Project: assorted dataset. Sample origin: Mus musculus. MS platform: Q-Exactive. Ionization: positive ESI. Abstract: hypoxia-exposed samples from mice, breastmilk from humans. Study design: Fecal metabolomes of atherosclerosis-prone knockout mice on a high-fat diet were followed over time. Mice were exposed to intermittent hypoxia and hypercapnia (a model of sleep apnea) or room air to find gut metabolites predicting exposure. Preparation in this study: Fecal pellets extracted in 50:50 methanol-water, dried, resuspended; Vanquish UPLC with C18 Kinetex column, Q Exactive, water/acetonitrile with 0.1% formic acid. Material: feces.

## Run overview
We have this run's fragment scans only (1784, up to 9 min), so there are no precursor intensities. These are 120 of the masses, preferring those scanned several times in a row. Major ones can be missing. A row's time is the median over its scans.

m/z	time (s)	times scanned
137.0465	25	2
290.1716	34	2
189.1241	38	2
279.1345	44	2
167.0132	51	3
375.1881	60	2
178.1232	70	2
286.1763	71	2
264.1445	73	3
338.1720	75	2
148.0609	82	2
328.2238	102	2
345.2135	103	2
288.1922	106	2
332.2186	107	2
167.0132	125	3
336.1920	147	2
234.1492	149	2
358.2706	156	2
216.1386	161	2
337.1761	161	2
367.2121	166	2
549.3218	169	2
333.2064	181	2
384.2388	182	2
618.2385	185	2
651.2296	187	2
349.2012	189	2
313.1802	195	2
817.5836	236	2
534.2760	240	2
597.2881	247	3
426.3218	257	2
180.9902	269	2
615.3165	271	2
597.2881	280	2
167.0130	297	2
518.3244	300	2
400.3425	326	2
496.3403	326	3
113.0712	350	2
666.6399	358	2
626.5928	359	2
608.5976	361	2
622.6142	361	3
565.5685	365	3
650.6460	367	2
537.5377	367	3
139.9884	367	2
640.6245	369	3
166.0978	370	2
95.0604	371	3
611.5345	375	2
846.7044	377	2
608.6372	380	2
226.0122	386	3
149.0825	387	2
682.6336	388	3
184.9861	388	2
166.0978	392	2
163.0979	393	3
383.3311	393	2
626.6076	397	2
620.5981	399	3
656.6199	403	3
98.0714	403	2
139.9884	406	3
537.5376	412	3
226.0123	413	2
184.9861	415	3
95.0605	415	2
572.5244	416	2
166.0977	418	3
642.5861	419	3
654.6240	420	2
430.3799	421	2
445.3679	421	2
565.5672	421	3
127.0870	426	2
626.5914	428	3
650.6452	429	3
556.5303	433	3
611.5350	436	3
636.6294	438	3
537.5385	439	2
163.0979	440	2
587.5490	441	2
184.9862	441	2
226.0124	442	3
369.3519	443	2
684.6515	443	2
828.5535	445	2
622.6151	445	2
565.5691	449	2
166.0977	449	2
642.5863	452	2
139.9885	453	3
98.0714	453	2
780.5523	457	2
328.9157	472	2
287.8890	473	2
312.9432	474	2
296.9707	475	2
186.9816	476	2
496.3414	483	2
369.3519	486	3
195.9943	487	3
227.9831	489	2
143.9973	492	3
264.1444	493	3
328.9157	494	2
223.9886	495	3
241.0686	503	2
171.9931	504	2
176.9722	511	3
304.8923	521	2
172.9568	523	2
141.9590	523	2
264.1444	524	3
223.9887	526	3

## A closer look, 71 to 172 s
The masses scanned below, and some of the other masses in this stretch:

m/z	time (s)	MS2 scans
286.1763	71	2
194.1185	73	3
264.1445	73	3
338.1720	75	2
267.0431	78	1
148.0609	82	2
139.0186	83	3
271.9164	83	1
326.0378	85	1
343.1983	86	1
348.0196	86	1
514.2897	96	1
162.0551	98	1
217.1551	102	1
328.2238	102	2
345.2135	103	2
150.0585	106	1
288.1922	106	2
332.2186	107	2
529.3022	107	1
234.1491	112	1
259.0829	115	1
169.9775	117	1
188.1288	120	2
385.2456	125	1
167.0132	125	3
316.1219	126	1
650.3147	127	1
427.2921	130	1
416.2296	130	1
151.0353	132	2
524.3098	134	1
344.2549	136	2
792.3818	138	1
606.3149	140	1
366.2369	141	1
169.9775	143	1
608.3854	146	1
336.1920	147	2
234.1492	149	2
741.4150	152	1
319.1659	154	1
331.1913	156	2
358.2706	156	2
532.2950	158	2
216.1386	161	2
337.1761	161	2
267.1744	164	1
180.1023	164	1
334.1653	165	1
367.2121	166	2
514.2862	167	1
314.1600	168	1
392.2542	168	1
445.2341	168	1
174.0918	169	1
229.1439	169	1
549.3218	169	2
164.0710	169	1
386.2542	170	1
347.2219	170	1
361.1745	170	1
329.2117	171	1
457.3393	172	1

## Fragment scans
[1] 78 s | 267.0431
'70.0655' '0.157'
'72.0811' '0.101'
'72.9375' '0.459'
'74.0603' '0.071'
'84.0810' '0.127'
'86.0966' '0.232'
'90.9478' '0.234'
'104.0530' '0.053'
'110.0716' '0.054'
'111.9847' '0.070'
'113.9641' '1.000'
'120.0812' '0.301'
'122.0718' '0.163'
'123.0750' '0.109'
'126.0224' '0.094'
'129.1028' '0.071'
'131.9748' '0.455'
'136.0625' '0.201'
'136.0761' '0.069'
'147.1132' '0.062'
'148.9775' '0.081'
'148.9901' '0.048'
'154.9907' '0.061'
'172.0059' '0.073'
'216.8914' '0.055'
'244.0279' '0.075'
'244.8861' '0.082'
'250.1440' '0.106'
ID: Reads as iron adduct ion (FeC10H15N2O3+). (p = 0.51)

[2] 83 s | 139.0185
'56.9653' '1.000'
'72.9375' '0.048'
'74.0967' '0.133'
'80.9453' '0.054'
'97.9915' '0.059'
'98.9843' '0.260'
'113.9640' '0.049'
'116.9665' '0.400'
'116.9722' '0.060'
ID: Reads as calcium adduct ion (CaC4H7N2O+). (p = 0.55)

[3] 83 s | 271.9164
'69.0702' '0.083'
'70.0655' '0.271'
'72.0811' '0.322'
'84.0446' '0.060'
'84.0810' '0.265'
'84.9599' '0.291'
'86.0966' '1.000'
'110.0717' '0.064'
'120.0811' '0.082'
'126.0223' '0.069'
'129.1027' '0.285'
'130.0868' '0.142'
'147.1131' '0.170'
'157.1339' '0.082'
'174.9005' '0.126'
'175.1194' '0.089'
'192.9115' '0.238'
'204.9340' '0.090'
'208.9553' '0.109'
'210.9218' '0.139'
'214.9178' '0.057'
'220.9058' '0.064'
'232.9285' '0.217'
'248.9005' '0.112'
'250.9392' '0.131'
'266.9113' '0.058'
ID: Likely inorganic or metal-containing ion. A better scan would help confirm this. (p = 0.78)

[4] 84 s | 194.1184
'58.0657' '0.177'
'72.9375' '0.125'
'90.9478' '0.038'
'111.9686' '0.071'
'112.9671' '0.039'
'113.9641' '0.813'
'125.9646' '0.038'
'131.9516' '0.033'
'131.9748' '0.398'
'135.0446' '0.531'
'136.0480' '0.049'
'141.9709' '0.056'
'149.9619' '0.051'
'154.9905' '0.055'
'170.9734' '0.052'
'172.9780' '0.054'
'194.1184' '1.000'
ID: C11H16NO2+; most likely C11H15NO2 as [M+H]+. No structure assigned.

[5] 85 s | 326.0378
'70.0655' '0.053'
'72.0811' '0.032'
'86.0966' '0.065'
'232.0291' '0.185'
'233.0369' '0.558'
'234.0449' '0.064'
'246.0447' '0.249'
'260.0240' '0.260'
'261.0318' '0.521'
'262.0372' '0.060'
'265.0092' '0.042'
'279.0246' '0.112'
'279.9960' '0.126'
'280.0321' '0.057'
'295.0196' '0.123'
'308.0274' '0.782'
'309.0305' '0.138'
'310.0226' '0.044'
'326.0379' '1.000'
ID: Likely Urothion, CSc1c(C(O)CO)sc2nc3nc(N)[nH]c(=O)c3nc12 (C11H11N5O3S2, [M+H]+). (p = 0.77). Class: Pteridines and derivatives.
Annotated peaks: m/z 70.0655 C4H8N+; m/z 232.0291 C9H6N5OS+ loss of C2H6O2S; m/z 233.0369 C9H7N5OS+•; m/z 234.0449 C9H8N5OS+ loss of C2H4O2S; m/z 246.0447 C10H8N5OS+ loss of CH4O2S; m/z 260.0240 C10H6N5O2S+; m/z 261.0318 C10H7N5O2S+•; m/z 279.0246 C10H9N5OS2+•; m/z 279.9960 C9H6N5O2S2+ loss of C2H6O; m/z 280.0321 C10H10N5OS2+ loss of CH2O2; m/z 295.0196 C10H9N5O2S2+•; m/z 308.0274 C11H10N5O2S2+ loss of H2O; m/z 326.0379 precursor
Candidates for C11H11N5O3S2 [M+H]+, with the chance of each: Urothion, CSc1c(C(O)CO)sc2nc3nc(N)[nH]c(=O)c3nc12, p=0.77; other, p=0.23

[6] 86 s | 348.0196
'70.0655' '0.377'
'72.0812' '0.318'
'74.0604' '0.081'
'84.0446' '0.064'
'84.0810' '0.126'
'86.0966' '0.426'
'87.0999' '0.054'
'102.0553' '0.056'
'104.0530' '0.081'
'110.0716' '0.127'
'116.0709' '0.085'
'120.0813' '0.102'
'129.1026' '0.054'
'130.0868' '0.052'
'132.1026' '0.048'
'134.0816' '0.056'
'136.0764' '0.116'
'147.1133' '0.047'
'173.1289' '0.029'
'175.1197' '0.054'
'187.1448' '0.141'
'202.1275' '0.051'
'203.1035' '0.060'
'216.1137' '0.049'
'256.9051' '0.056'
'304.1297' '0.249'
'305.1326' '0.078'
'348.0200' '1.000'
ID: Appears at about the same time as scan 5, and the two masses fit one molecule, C11H11N5O3S2, as [M+H]+ there and [M+Na]+ here. So this ion is probably C11H11N5NaO3S2+.

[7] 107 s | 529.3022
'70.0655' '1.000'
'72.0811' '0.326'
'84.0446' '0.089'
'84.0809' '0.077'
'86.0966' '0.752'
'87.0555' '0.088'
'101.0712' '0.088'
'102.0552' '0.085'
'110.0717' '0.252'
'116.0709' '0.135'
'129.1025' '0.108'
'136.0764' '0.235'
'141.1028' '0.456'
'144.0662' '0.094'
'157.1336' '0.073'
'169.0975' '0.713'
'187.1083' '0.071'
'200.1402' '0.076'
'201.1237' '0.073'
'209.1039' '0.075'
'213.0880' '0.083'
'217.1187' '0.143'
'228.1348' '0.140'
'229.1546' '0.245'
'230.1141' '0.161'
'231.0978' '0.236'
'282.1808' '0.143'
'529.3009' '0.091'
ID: [2M+H]+ of C14H20N2O3; a weak lead is Valylphenylalanine, CC(C)C(N)C(=O)NC(Cc1ccccc1)C(=O)O or something close to it. Another ion of the same compound would help confirm this. (p = 0.52).
Annotated peaks: m/z 70.0655 C4H8N+; m/z 72.0811 C4H10N+; m/z 84.0446 C4H6NO+; m/z 84.0809 C5H10N+; m/z 86.0966 C5H12N+; m/z 87.0555 C3H7N2O+; m/z 101.0712 C4H9N2O+; m/z 102.0552 C4H8NO2+; m/z 110.0717 C5H8N3+; m/z 116.0709 C5H10NO2+; m/z 129.1025 C6H13N2O+; m/z 136.0764 C8H10NO+; m/z 141.1028 C7H13N2O+; m/z 144.0662 C6H10NO3+; m/z 157.1336 C8H17N2O+; m/z 169.0975 C8H13N2O2+; m/z 187.1083 C8H15N2O3+; m/z 200.1402 C9H18N3O2+; m/z 201.1237 C9H17N2O3+; m/z 209.1039 C9H13N4O2+; m/z 213.0880 C9H13N2O4+; m/z 217.1187 C9H17N2O4+; m/z 228.1348 C10H18N3O3+; m/z 229.1546 C11H21N2O3+; m/z 230.1141 C9H16N3O4+; m/z 231.0978 C9H15N2O5+; m/z 529.3009 precursor

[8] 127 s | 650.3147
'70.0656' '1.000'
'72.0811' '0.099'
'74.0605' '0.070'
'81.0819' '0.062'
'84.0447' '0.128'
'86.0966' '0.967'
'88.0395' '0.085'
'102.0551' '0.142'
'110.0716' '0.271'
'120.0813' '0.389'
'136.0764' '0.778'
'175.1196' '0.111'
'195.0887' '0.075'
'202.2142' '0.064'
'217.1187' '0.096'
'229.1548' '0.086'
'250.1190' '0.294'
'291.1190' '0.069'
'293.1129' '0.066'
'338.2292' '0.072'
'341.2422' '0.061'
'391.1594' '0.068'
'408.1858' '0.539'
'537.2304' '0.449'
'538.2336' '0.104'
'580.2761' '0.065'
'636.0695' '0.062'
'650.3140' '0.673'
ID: C27H45N7NaO10+; most likely C27H45N7O10 as [M+Na]+. No structure assigned. Another ion of the same compound would help confirm this. (p = 0.79).
Annotated peaks: m/z 70.0656 C4H8N+; m/z 72.0811 C4H10N+; m/z 74.0605 C3H8NO+; m/z 84.0447 C4H6NO+; m/z 86.0966 C5H12N+; m/z 88.0395 C3H6NO2+; m/z 102.0551 C4H8NO2+; m/z 110.0716 C5H8N3+; m/z 120.0813 C8H10N+; m/z 136.0764 C8H10NO+; m/z 175.1196 C6H15N4O2+; m/z 195.0887 C8H11N4O2+; m/z 229.1548 C11H21N2O3+; m/z 250.1190 C12H16N3O3+; m/z 650.3140 precursor

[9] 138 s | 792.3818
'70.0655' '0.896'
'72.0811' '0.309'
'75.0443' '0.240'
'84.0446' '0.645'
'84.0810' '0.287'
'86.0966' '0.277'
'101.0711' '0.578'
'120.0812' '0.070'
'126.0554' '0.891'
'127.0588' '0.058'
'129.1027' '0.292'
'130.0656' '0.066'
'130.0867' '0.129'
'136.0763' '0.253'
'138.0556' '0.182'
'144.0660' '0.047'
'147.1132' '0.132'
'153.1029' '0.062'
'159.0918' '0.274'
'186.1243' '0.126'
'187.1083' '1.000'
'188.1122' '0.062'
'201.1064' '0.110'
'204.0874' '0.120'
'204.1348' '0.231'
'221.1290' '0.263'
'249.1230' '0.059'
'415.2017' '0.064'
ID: By mass alone: 159.0918 C10H11N2+, 153.1029 C8H13N2O+, 147.1132 C6H15N2O2+, 138.0556 C7H8NO2+, 136.0763 C8H10NO+, 130.0867 C6H12NO2+, 130.0656 C9H8N+, 129.1027 C6H13N2O+, 126.0554 C6H8NO2+, 120.0812 C8H10N+, 101.0711 C4H9N2O+, 86.0966 C5H12N+, 84.0810 C5H10N+, 84.0446 C4H6NO+, 75.0443 C3H7O2+, 72.0811 C4H10N+, 70.0655 C4H8N+. No formula scored well. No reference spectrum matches.

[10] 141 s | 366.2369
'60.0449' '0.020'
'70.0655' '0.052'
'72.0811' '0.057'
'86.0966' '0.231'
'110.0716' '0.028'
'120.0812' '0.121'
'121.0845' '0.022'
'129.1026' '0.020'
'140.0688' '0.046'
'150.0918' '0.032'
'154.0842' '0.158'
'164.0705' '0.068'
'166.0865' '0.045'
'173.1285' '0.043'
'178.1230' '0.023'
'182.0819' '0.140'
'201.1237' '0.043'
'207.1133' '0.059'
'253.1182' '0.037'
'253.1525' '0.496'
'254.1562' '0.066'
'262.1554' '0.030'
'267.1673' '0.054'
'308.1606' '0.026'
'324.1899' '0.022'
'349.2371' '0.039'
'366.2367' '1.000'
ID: C17H33N3NaO4+; most likely C17H33N3O4 as [M+Na]+. No structure assigned. (p = 0.88).
Annotated peaks: m/z 60.0449 C2H6NO+; m/z 70.0655 C4H8N+; m/z 72.0811 C4H10N+; m/z 86.0966 C5H12N+; m/z 110.0716 C5H8N3+; m/z 120.0812 C8H10N+; m/z 129.1026 C6H13N2O+; m/z 140.0688 C5H11NNaO2+; m/z 150.0918 C9H12NO+; m/z 154.0842 C6H13NNaO2+; m/z 164.0705 C9H10NO2+; m/z 166.0865 C9H12NO2+; m/z 173.1285 C8H17N2O2+; m/z 178.1230 C11H16NO+; m/z 182.0819 C9H12NO3+; m/z 201.1237 C9H17N2O3+; m/z 253.1525 C11H22N2NaO3+; m/z 324.1899 C14H27N3NaO4+ loss of C3H6; m/z 366.2367 precursor

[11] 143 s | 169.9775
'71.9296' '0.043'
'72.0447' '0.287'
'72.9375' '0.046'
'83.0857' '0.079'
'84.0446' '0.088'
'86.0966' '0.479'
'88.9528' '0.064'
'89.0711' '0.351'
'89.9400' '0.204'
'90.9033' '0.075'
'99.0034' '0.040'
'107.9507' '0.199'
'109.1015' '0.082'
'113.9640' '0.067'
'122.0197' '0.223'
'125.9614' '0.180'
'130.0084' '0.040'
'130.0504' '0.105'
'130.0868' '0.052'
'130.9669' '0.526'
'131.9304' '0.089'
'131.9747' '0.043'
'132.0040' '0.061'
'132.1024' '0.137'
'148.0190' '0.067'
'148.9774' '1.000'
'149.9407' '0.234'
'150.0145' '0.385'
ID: Likely inorganic or metal-containing ion. A better scan would help confirm this. (p = 0.78)

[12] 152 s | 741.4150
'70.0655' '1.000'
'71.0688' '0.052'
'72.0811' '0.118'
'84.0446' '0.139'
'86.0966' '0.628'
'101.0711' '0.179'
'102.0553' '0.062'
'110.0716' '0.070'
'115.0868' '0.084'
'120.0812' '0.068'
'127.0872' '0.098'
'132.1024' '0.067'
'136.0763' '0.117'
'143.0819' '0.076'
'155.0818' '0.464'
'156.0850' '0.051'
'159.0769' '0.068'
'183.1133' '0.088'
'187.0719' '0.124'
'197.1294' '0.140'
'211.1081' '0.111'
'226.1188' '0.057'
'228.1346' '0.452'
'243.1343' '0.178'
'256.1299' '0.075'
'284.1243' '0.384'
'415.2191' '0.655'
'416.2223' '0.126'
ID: By mass alone: 159.0769 C6H11N2O3+, 155.0818 C7H11N2O2+, 143.0819 C6H11N2O2+, 136.0763 C8H10NO+, 132.1024 C6H14NO2+, 127.0872 C6H11N2O+, 120.0812 C8H10N+, 115.0868 C5H11N2O+, 110.0716 C5H8N3+, 102.0553 C4H8NO2+, 101.0711 C4H9N2O+, 86.0966 C5H12N+, 84.0446 C4H6NO+, 72.0811 C4H10N+, 70.0655 C4H8N+. No formula scored well. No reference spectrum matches.

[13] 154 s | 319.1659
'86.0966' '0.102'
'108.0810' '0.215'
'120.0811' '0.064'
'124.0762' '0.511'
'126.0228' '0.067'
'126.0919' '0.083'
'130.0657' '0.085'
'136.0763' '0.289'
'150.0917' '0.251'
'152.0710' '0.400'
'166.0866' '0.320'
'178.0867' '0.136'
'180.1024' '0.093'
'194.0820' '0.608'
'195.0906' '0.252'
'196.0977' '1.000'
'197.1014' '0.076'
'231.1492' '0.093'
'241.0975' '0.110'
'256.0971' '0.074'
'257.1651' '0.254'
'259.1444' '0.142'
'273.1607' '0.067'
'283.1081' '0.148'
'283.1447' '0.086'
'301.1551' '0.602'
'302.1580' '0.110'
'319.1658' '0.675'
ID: Ion formula C17H23N2O4+; adduct and structure open. A better scan would help confirm this. (p = 0.95).
Annotated peaks: m/z 86.0966 C5H12N+; m/z 108.0810 C7H10N+; m/z 120.0811 C8H10N+; m/z 124.0762 C7H10NO+; m/z 126.0919 C7H12NO+; m/z 130.0657 C9H8N+; m/z 136.0763 C8H10NO+; m/z 150.0917 C9H12NO+; m/z 152.0710 C8H10NO2+; m/z 166.0866 C9H12NO2+; m/z 178.0867 C10H12NO2+; m/z 180.1024 C10H14NO2+; m/z 194.0820 C10H12NO3+; m/z 196.0977 C10H14NO3+; m/z 231.1492 C14H19N2O+ loss of C3H4O3; m/z 241.0975 C14H13N2O2+; m/z 256.0971 C15H14NO3+; m/z 257.1651 C16H21N2O+ loss of CH2O3; m/z 259.1444 C15H19N2O2+ loss of C2H4O2; m/z 273.1607 C16H21N2O2+ loss of CH2O2; m/z 283.1447 C17H19N2O2+ loss of 2 H2O; m/z 301.1551 C17H21N2O3+ loss of H2O; m/z 319.1658 precursor

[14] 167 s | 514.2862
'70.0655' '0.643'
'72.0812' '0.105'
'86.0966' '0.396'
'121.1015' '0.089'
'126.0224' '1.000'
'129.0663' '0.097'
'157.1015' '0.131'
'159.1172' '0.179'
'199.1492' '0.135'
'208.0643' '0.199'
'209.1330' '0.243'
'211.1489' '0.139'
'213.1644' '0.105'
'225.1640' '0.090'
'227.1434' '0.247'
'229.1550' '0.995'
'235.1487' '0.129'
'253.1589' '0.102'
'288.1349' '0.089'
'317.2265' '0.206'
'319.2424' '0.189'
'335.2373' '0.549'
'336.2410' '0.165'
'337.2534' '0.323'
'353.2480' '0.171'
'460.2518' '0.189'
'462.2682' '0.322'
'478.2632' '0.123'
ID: C26H44NO7S+; most likely C26H43NO7S as [M+H]+. No structure assigned. (p = 0.89). Class: Steroids and steroid derivatives.
Annotated peaks: m/z 70.0655 C4H8N+; m/z 72.0812 C4H10N+; m/z 86.0966 C5H12N+; m/z 121.1015 C9H13+; m/z 126.0224 C2H8NO3S+; m/z 157.1015 C12H13+; m/z 159.1172 C12H15+; m/z 199.1492 C15H19+; m/z 208.0643 C7H14NO4S+; m/z 209.1330 C16H17+; m/z 211.1489 C16H19+; m/z 213.1644 C16H21+; m/z 225.1640 C17H21+; m/z 227.1434 C16H19O+; m/z 235.1487 C18H19+; m/z 253.1589 C18H21O+; m/z 317.2265 C24H29+; m/z 319.2424 C24H31+; m/z 335.2373 C24H31O+; m/z 337.2534 C24H33O+; m/z 353.2480 C24H33O2+; m/z 460.2518 C26H38NO4S+ loss of 3 H2O; m/z 478.2632 C26H40NO5S+ loss of 2 H2O
Candidates for C26H43NO7S [M+H]+, with the chance of each: 7-oxo-taurodeoxycholate, CC(CCC(=O)NCCS(=O)(=O)O)C1CCC2C3C(=O)CC4CC(O)CCC4(C)C3CC(O)C12C, p=0.18; CC(CCC(=O)NCCS(=O)(=O)O)C1CCC2C3C(=O)C(O)C4CC(O)CCC4(C)C3CCC12C (in silico), p=0.04; CC(CCC(=O)NCCS(=O)(=O)O)C1CC(O)C2=C3CCC4CC(O)CCC4(C)C3CC(O)C21C (in silico), p=0.03; other, p=0.75

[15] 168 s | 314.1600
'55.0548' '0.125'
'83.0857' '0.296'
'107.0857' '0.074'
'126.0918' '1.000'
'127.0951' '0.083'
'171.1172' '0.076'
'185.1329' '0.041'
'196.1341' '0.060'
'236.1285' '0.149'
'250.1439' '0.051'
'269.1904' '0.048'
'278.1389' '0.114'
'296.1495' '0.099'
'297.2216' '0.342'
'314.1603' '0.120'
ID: Ion formula C15H24NO6+; adduct and structure open. A better scan would help confirm this. (p = 0.93).
Annotated peaks: m/z 55.0548 C4H7+; m/z 83.0857 C6H11+; m/z 107.0857 C8H11+; m/z 126.0918 C7H12NO+; m/z 171.1172 C13H15+; m/z 185.1329 C14H17+; m/z 196.1341 C11H18NO2+; m/z 236.1285 C13H18NO3+ loss of C2H6O3; m/z 250.1439 C14H20NO3+ loss of CH2O2 + H2O; m/z 278.1389 C15H20NO4+ loss of 2 H2O; m/z 296.1495 C15H22NO5+ loss of H2O; m/z 314.1603 precursor

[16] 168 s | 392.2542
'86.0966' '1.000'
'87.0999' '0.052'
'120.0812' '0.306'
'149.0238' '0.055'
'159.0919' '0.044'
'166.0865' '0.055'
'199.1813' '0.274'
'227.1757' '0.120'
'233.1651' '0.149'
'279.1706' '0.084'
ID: C21H34N3O4+; most likely C21H33N3O4 as [M+H]+. No structure assigned. (p = 0.97). Class: Polypeptides.
Annotated peaks: m/z 86.0966 C5H12N+; m/z 120.0812 C8H10N+; m/z 149.0238 C8H5O3+; m/z 159.0919 C10H11N2+; m/z 166.0865 C9H12NO2+; m/z 199.1813 C11H23N2O+; m/z 227.1757 C12H23N2O2+; m/z 233.1651 C14H21N2O+; m/z 279.1706 C15H23N2O3+
Candidates for C21H33N3O4 [M+H]+, with the chance of each: Leu-Leu-Phe, CC(C)CC(N)C(=O)NC(CC(C)C)C(=O)NC(Cc1ccccc1)C(=O)O, p=0.14; Ile-Leu-Phe, CCC(C)C(N)C(=O)NC(CC(C)C)C(=O)NC(Cc1ccccc1)C(=O)O, p=0.05; Ile-Ile-Phe, CCC(C)C(N)C(=O)NC(C(=O)NC(Cc1ccccc1)C(=O)O)C(C)CC, p=0.04; Leu-Ile-Phe, CCC(C)C(NC(=O)C(N)CC(C)C)C(=O)NC(Cc1ccccc1)C(=O)O, p=0.03; other, p=0.74

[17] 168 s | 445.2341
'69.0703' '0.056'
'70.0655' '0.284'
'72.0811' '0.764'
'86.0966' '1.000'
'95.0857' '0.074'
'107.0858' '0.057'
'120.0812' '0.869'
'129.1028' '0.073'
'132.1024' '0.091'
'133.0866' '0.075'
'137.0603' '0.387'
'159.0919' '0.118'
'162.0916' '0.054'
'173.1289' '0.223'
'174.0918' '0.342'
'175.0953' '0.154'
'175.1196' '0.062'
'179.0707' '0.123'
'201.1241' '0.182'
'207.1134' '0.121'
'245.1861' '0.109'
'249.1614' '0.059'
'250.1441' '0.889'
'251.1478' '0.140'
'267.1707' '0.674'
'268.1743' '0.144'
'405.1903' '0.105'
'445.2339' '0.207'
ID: [M+H]+ of C24H32N2O6; best candidate, uncertain: JBIR-94, COc1cc(CCC(=O)NCCCCNC(=O)CCc2ccc(O)c(OC)c2)ccc1O. (p = 0.59). Class: Phenols.
Annotated peaks: m/z 69.0703 C5H9+; m/z 70.0655 C4H8N+; m/z 72.0811 C4H10N+; m/z 86.0966 C5H12N+; m/z 95.0857 C7H11+; m/z 107.0858 C8H11+; m/z 120.0812 C8H10N+; m/z 129.1028 C6H13N2O+; m/z 132.1024 C6H14NO2+; m/z 137.0603 C8H9O2+; m/z 159.0919 C10H11N2+; m/z 162.0916 C10H12NO+; m/z 173.1289 C8H17N2O2+; m/z 174.0918 C11H12NO+; m/z 179.0707 C10H11O3+; m/z 201.1241 C9H17N2O3+; m/z 207.1134 C11H15N2O2+; m/z 245.1861 C12H25N2O3+; m/z 250.1441 C14H20NO3+; m/z 267.1707 C14H23N2O3+; m/z 445.2339 precursor
Candidates for C24H32N2O6 [M+H]+, with the chance of each: JBIR-94, COc1cc(CCC(=O)NCCCCNC(=O)CCc2ccc(O)c(OC)c2)ccc1O, p=0.59; COc1ccc(CCC(=O)NCCCCNC(=O)CCc2ccc(OC)c(O)c2)cc1O (in silico), p=0.03; other, p=0.38

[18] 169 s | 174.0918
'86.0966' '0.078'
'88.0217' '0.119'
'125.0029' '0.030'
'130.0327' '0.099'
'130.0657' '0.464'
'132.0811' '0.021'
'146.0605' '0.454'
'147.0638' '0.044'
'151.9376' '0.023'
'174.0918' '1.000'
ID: Best ion formula, uncertain: C11H12NO+. This spectrum alone may not be enough to confirm it. (p = 0.84).
Annotated peaks: m/z 130.0657 C9H8N+ loss of C2H4O; m/z 132.0811 C9H10N+ loss of C2H2O; m/z 146.0605 C9H8NO+ loss of C2H4; m/z 174.0918 precursor

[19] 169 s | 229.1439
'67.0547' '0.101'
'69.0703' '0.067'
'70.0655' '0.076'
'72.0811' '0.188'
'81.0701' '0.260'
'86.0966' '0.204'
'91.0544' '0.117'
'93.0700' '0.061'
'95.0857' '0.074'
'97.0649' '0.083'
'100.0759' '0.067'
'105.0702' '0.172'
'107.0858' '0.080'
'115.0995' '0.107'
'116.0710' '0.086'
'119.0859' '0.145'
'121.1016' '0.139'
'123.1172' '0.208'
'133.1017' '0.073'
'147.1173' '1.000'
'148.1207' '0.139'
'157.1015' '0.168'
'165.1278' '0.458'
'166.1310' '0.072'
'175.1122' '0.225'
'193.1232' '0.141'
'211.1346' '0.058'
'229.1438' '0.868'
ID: Mass differences fit 2 H2O to 193.1232, 3 H2O to 175.1122, CH2O2 + H2O to 165.1278. By mass alone: 165.1278 C11H17O+, 123.1172 C9H15+, 121.1016 C9H13+, 107.0858 C8H11+, 97.0649 C6H9O+, 95.0857 C7H11+, 93.0700 C7H9+, 86.0966 C5H12N+, 81.0701 C6H9+, 72.0811 C4H10N+, 70.0655 C4H8N+, 69.0703 C5H9+, 67.0547 C5H7+. No formula scored well. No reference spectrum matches.

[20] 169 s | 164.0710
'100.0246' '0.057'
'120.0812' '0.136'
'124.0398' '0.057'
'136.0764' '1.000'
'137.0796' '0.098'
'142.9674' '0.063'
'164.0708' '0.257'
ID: [M+H-H2O]+ of C9H11NO3; best candidate, uncertain: Tyrosine, NC(Cc1ccc(O)cc1)C(=O)O. (p = 0.66).
Annotated peaks: m/z 120.0812 C8H10N+ loss of CO2; m/z 124.0398 C6H6NO2+ loss of C3H4; m/z 136.0764 C8H10NO+ loss of CO; m/z 164.0708 precursor
Candidates for C9H11NO3 [M+H-H2O]+, with the chance of each: Tyrosine, NC(Cc1ccc(O)cc1)C(=O)O, p=0.66; other, p=0.34

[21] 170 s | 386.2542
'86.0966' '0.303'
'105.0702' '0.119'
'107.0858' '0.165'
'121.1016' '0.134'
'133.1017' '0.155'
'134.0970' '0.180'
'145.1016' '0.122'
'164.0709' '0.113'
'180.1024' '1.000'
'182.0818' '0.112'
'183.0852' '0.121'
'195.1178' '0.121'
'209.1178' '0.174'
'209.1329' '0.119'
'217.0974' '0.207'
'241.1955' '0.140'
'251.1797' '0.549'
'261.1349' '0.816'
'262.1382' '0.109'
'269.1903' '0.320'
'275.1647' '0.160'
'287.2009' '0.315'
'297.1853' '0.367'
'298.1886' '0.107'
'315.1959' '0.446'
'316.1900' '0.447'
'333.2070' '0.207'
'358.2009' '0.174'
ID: Best ion formula, uncertain: C20H36NO6+. (p = 0.70).
Annotated peaks: m/z 105.0702 C8H9+; m/z 107.0858 C8H11+; m/z 121.1016 C9H13+; m/z 133.1017 C10H13+; m/z 145.1016 C11H13+; m/z 164.0709 C9H10NO2+; m/z 180.1024 C10H14NO2+; m/z 182.0818 C9H12NO3+; m/z 195.1178 C15H15+; m/z 209.1178 C12H17O3+; m/z 209.1329 C16H17+; m/z 241.1955 C18H25+; m/z 251.1797 C19H23+; m/z 261.1349 C12H21O6+; m/z 269.1903 C19H25O+; m/z 275.1647 C17H23O3+; m/z 287.2009 C19H27O2+; m/z 297.1853 C20H25O2+; m/z 315.1959 C20H27O3+; m/z 333.2070 C20H29O4+ loss of 2 H2O + NH3

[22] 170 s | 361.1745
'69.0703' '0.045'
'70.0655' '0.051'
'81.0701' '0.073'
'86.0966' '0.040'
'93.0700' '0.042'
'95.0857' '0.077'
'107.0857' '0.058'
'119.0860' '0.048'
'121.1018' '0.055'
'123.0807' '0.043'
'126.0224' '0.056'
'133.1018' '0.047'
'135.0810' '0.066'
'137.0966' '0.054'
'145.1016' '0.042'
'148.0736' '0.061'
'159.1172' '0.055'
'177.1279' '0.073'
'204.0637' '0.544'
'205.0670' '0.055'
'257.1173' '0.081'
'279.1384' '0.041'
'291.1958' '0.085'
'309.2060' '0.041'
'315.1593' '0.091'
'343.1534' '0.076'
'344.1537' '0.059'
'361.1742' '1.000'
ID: Best ion formula, uncertain: C17H26N2NaO5+. Another ion of the same compound would help confirm this. (p = 0.55).
Annotated peaks: m/z 69.0703 C5H9+; m/z 70.0655 C4H8N+; m/z 81.0701 C6H9+; m/z 86.0966 C5H12N+; m/z 93.0700 C7H9+; m/z 95.0857 C7H11+; m/z 107.0857 C8H11+; m/z 119.0860 C9H11+; m/z 121.1018 C9H13+; m/z 123.0807 C8H11O+; m/z 133.1018 C10H13+; m/z 135.0810 C9H11O+; m/z 137.0966 C9H13O+; m/z 145.1016 C11H13+; m/z 148.0736 C7H11NNaO+; m/z 159.1172 C12H15+; m/z 177.1279 C12H17O+; m/z 204.0637 C9H11NNaO3+; m/z 257.1173 C16H17O3+; m/z 361.1742 precursor

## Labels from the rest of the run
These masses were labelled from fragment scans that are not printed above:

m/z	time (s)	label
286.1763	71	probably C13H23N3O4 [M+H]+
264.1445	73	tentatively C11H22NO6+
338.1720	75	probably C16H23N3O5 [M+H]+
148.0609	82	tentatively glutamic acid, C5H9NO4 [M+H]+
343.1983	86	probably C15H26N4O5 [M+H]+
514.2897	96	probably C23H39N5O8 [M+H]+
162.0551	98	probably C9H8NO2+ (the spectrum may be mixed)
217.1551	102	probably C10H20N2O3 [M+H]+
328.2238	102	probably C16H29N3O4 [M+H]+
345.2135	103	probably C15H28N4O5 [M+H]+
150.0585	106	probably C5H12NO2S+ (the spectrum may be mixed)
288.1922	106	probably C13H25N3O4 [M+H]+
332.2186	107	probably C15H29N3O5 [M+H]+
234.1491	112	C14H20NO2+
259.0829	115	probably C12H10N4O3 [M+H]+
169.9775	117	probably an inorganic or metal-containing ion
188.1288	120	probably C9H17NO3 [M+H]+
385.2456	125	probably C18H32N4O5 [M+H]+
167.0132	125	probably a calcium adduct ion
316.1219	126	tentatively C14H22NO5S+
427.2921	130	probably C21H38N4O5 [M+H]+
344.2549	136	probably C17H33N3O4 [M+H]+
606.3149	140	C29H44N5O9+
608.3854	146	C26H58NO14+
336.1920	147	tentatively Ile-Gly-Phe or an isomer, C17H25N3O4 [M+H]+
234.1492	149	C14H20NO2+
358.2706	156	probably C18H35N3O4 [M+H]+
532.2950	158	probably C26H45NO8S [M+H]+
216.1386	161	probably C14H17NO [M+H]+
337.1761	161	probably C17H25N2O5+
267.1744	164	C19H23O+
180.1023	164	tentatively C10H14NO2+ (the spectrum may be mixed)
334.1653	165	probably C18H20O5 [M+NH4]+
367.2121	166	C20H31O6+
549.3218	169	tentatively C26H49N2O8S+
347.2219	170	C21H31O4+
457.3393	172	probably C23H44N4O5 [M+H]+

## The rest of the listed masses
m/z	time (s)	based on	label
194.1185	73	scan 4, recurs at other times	probably C11H15NO2 [M+H]+ (perhaps background, or a peak's tail)
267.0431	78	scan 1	probably an iron adduct ion
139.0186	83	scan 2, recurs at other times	probably a calcium adduct ion (perhaps background, or a peak's tail)
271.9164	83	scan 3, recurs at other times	probably an inorganic or metal-containing ion (perhaps background, or a peak's tail)
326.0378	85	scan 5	likely Urothion, C11H11N5O3S2 [M+H]+
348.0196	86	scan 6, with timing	probably [M+Na]+ of the molecule that gives 326.0378 (likely Urothion)
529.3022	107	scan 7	tentatively Valylphenylalanine or an isomer, C14H20N2O3 [2M+H]+
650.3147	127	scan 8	probably C27H45N7O10 [M+Na]+
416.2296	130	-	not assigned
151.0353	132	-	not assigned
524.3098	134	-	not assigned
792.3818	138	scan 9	not assigned
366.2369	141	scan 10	probably C17H33N3O4 [M+Na]+
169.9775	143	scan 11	probably an inorganic or metal-containing ion
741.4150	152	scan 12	not assigned
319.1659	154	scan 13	probably C17H23N2O4+
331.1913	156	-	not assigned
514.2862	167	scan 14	probably C26H43NO7S [M+H]+
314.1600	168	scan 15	probably C15H24NO6+
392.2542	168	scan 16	probably C21H33N3O4 [M+H]+
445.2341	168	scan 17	tentatively JBIR-94, C24H32N2O6 [M+H]+
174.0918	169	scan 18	tentatively C11H12NO+
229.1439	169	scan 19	not assigned
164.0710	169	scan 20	tentatively Tyrosine, C9H11NO3 [M+H-H2O]+
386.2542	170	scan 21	tentatively C20H36NO6+
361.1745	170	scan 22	tentatively C17H26N2NaO5+
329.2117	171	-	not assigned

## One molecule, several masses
- At 85 s, 2 masses probably come from one molecule, likely Urothion (C11H11N5O3S2): 326.0378 [M+H]+ and 348.0196 [M+Na]+.